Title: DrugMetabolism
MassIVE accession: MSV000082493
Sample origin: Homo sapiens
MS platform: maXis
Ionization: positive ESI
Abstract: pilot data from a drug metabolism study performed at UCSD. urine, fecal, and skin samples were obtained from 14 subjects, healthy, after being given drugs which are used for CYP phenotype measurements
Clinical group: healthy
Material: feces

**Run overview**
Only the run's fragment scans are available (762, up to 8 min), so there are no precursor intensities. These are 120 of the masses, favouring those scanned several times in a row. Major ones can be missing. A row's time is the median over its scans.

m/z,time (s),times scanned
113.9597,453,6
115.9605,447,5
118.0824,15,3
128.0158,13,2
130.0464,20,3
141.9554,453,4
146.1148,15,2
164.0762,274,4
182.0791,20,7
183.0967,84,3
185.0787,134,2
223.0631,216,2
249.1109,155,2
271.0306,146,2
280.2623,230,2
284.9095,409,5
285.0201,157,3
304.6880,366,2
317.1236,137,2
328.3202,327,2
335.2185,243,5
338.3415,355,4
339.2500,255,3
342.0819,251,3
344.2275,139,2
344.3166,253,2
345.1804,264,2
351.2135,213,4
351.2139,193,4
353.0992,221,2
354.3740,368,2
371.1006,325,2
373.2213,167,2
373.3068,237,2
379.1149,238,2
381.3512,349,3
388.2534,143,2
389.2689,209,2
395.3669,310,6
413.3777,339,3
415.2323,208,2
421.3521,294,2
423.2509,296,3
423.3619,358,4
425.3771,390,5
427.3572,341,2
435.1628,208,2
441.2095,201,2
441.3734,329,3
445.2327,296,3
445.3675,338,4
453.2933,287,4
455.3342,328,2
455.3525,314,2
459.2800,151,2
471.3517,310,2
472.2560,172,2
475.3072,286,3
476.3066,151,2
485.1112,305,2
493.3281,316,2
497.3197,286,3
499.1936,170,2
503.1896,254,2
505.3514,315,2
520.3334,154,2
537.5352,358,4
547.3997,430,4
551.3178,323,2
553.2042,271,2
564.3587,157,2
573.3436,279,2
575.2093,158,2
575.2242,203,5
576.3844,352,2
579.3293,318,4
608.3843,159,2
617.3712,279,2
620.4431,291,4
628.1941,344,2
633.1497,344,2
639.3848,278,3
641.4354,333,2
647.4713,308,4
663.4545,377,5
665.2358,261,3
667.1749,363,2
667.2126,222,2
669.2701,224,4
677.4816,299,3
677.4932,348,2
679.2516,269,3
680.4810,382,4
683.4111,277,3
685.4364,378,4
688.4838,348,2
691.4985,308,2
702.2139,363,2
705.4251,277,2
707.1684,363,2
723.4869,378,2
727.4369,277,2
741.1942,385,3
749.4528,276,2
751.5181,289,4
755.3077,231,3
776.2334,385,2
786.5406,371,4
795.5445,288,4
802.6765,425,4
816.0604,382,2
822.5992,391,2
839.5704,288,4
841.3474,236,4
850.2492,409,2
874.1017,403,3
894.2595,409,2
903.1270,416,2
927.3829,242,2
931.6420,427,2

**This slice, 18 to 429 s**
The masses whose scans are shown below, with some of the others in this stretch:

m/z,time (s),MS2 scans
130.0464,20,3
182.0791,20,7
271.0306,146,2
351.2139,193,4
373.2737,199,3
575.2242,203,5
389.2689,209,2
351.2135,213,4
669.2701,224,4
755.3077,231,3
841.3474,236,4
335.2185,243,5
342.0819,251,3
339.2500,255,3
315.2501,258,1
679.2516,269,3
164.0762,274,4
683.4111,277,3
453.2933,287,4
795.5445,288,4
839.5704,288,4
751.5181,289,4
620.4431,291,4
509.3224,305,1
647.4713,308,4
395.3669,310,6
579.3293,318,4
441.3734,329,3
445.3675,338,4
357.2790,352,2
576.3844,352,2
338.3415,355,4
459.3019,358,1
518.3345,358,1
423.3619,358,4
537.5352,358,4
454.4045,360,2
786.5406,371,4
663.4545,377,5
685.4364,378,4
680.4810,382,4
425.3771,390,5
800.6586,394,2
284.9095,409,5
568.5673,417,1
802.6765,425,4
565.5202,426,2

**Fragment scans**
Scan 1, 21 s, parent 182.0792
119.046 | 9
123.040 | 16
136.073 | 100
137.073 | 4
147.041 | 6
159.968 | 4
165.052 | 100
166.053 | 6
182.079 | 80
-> Level 2: Tyrosine | C9H11NO3 | [M+H]+ | NC(Cc1ccc(O)cc1)C(=O)O.
Annotated peaks:
- 182.079 C9H12NO3+ precursor
- 165.052 C9H9O3+ loss of NH3

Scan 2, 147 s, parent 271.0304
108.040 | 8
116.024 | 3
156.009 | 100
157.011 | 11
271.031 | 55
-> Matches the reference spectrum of sulfamethizole. Formula C9H10N4O2S2, ion [M+H]+, structure Cc1nnc(NS(=O)(=O)c2ccc(N)cc2)s1. Compound class: Benzenoids / Benzene and substituted derivatives.

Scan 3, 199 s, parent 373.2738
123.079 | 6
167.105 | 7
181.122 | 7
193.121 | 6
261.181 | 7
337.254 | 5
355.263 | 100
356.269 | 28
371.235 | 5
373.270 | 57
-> Ion formula C24H37O3+; adduct and structure open. Estimated probability 0.98. Likely class: Steroids and steroid derivatives.
Annotated peaks:
- 373.270 C24H37O3+ precursor
- 355.263 C24H35O2+ loss of H2O
- 337.254 C24H33O+ loss of 2 H2O
- 261.181 C17H25O2+
- 193.121 C12H17O2+
- 181.122 C11H17O2+
- 167.105 C10H15O2+
- 123.079 C8H11O+

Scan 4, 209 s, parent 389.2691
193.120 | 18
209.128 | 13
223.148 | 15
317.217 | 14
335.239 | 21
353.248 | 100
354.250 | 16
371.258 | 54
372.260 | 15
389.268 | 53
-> Ion formula C24H37O4+; adduct and structure open. Estimated probability 0.99. Likely class: Steroids and steroid derivatives.
Annotated peaks:
- 389.268 C24H37O4+ precursor
- 371.258 C24H35O3+ loss of H2O
- 353.248 C24H33O2+ loss of 2 H2O
- 193.120 C12H17O2+
Possible structures (probability):
- 3,12-Diketocholanic acid, CC(CCC(=O)O)C1CCC2C3CCC4CC(=O)CCC4(C)C3CC(=O)C12C as [M+H]+ 0.12
- 3beta,7alpha,12alpha-Trihydroxychol-5-en-24-oic Acid, CC(CCC(=O)O)C1CCC2C3C(O)C=C4CC(O)CCC4(C)C3CC(O)C12C as [M+H-H2O]+ 0.03
- none of these 0.85

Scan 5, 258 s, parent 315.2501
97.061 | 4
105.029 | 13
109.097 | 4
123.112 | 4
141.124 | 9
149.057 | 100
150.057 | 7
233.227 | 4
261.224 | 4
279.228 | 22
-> Ion formula C18H35O4+; adduct and structure open. This scan alone may not settle the call. Much of the strong signal is not assigned to this ion.

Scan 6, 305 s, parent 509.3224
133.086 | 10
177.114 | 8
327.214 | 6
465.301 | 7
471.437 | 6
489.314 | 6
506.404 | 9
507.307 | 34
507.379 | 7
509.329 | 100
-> Mass differences fit HF to 489.314. No confident formula. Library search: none.

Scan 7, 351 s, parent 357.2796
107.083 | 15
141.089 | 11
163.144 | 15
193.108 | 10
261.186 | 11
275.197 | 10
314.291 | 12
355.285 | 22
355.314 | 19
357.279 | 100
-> Tentative composition C24H37O2+. May be an in-source fragment.

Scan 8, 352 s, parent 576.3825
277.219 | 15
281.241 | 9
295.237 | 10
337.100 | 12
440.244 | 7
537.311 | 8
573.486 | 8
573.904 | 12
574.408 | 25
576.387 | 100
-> No confident formula. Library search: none.

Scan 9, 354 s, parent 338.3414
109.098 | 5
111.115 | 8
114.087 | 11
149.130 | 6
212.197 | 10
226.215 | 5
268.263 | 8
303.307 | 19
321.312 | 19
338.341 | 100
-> Tentative composition C22H44NO+.

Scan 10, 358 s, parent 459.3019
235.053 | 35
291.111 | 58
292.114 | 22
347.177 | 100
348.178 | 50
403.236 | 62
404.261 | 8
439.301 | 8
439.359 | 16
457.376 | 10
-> Tentative composition C30H39N2O2+. This scan alone may not settle the call. Estimated probability 0.80.
Annotated peaks:
- 404.261 C27H34NO2+ loss of C3H5N
- 403.236 C26H31N2O2+ loss of C4H8
- 347.177 C22H23N2O2+
- 291.111 C18H15N2O2+

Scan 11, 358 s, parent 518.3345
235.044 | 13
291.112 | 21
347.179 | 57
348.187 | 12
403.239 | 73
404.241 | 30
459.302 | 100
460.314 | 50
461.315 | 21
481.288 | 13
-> Tentative composition C30H49NO4P+. This scan alone may not settle the call. Estimated probability 0.70.
Annotated peaks:
- 459.302 C28H44O3P+ loss of C2H5NO
- 403.239 C24H36O3P+
- 347.179 C20H28O3P+
- 291.112 C16H20O3P+
Possible structures for C30H45O4P [M+NH4]+ (probability):
- CC(=O)OP(Oc1ccc(C(C)(C)C)cc1C(C)(C)C)Oc1ccc(C(C)(C)C)cc1C(C)(C)C (in silico) 0.12
- none of these 0.88

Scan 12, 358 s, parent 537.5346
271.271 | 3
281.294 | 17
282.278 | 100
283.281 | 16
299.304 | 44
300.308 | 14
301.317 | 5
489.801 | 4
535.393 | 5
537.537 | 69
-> Tentatively N-[2-(hexadecanoylamino)ethyl]hexadecanamide, CCCCCCCCCCCCCCCC(=O)NCCNC(=O)CCCCCCCCCCCCCCC or a related isomer (C34H68N2O2, [M+H]+). Estimated probability 0.65. Likely class: Fatty Acyls.
Annotated peaks:
- 537.537 C34H69N2O2+ precursor
- 299.304 C18H39N2O+
- 282.278 C18H36NO+
- 281.294 C18H37N2+

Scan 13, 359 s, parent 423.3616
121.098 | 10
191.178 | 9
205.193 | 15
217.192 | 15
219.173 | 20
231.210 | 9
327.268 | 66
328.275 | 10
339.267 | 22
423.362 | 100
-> Likely formula C30H46O ([M+H]+, ion C30H47O+). Estimated probability 0.83.
Annotated peaks:
- 423.362 C30H47O+ precursor
- 339.267 C24H35O+ loss of C6H12
- 327.268 C23H35O+ loss of C7H12
- 231.210 C17H27+
- 219.173 C15H23O+
- 217.192 C16H25+
- 205.193 C15H25+
- 191.178 C14H23+

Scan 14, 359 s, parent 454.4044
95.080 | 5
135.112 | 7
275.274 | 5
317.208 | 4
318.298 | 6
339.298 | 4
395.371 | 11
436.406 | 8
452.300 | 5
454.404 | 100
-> Tentative composition C31H52NO+. Another ion of the same compound would help confirm this.

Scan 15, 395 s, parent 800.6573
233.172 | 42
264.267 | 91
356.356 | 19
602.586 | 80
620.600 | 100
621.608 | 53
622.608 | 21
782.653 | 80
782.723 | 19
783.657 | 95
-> Likely formula C46H89NO9 ([M+H]+, ion C46H90NO9+). Estimated probability 0.75.
Annotated peaks:
- 782.653 C46H88NO8+ loss of H2O
- 622.608 C40H80NO3+
- 620.600 C40H78NO3+
- 602.586 C40H76NO2+
- 264.267 C18H34N+
- 233.172 C12H25O4+

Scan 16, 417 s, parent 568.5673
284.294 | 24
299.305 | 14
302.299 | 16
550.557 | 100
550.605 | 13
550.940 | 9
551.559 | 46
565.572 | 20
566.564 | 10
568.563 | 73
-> Probably Cer 36:0;O2, C36H73NO3, as [M+H]+. Estimated probability 0.89.
Annotated peaks:
- 568.563 C36H74NO3+ precursor
- 550.557 C36H72NO2+ loss of H2O
- 284.294 C18H38NO+

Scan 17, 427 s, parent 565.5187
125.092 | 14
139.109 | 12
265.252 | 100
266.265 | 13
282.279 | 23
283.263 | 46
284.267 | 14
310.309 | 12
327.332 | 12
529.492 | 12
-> Tentative composition C36H69O4+. Estimated probability 0.89.
Annotated peaks:
- 529.492 C36H65O2+ loss of 2 H2O
- 283.263 C18H35O2+
- 265.252 C18H33O+

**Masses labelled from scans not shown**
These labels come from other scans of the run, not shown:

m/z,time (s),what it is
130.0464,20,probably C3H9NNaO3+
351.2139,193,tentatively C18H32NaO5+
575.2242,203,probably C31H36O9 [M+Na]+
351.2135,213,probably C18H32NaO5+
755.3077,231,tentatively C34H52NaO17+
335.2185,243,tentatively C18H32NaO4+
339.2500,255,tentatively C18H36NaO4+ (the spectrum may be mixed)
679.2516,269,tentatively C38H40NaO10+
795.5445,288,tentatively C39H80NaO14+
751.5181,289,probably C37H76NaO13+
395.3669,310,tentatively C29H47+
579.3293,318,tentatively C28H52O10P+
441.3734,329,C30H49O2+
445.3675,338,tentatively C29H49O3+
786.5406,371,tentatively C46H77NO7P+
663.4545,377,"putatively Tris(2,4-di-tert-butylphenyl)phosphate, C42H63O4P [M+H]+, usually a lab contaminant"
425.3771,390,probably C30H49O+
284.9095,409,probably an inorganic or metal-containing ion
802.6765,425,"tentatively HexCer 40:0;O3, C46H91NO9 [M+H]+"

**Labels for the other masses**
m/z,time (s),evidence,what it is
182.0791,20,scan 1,"putatively Tyrosine, C9H11NO3 [M+H]+"
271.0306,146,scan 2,"putatively sulfamethizole, C9H10N4O2S2 [M+H]+, often an added standard"
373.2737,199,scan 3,C24H37O3+
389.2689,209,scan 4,C24H37O4+
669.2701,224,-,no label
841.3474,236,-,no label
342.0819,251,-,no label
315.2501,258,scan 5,probably C18H35O4+ (the spectrum may be mixed)
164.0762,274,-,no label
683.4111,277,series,"likely a PEG-type polymer or detergent, one of a series with steps of C2H4O"
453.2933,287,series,"likely a PEG-type polymer or detergent, one of a series with steps of C2H4O"
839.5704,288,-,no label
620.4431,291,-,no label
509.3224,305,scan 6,no label
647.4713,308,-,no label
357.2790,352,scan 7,tentatively C24H37O2+
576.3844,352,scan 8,no label
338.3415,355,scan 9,tentatively C22H44NO+
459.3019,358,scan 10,tentatively C30H39N2O2+
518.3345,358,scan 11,tentatively C30H49NO4P+
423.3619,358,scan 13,probably C30H46O [M+H]+
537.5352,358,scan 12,"tentatively N-[2-(hexadecanoylamino)ethyl]hexadecanamide or an isomer, C34H68N2O2 [M+H]+, usually a lab contaminant"
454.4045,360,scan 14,tentatively C31H52NO+
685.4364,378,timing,"probably [M+Na]+ of the molecule that gives 663.4545 (putatively Tris(2,4-di-tert-butylphenyl)phosphate), usually a lab contaminant"
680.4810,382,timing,"probably [M+NH4]+ of the molecule that gives 663.4545 (putatively Tris(2,4-di-tert-butylphenyl)phosphate), usually a lab contaminant"
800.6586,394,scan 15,probably C46H89NO9 [M+H]+
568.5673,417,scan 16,"likely Cer 36:0;O2, C36H73NO3 [M+H]+"
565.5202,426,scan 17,tentatively C36H69O4+

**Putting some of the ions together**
- At 377 s, 3 masses probably come from one molecule, putatively Tris(2,4-di-tert-butylphenyl)phosphate (C42H63O4P), usually a lab contaminant: 663.4545 [M+H]+, 685.4364 [M+Na]+ and 680.4810 [M+NH4]+.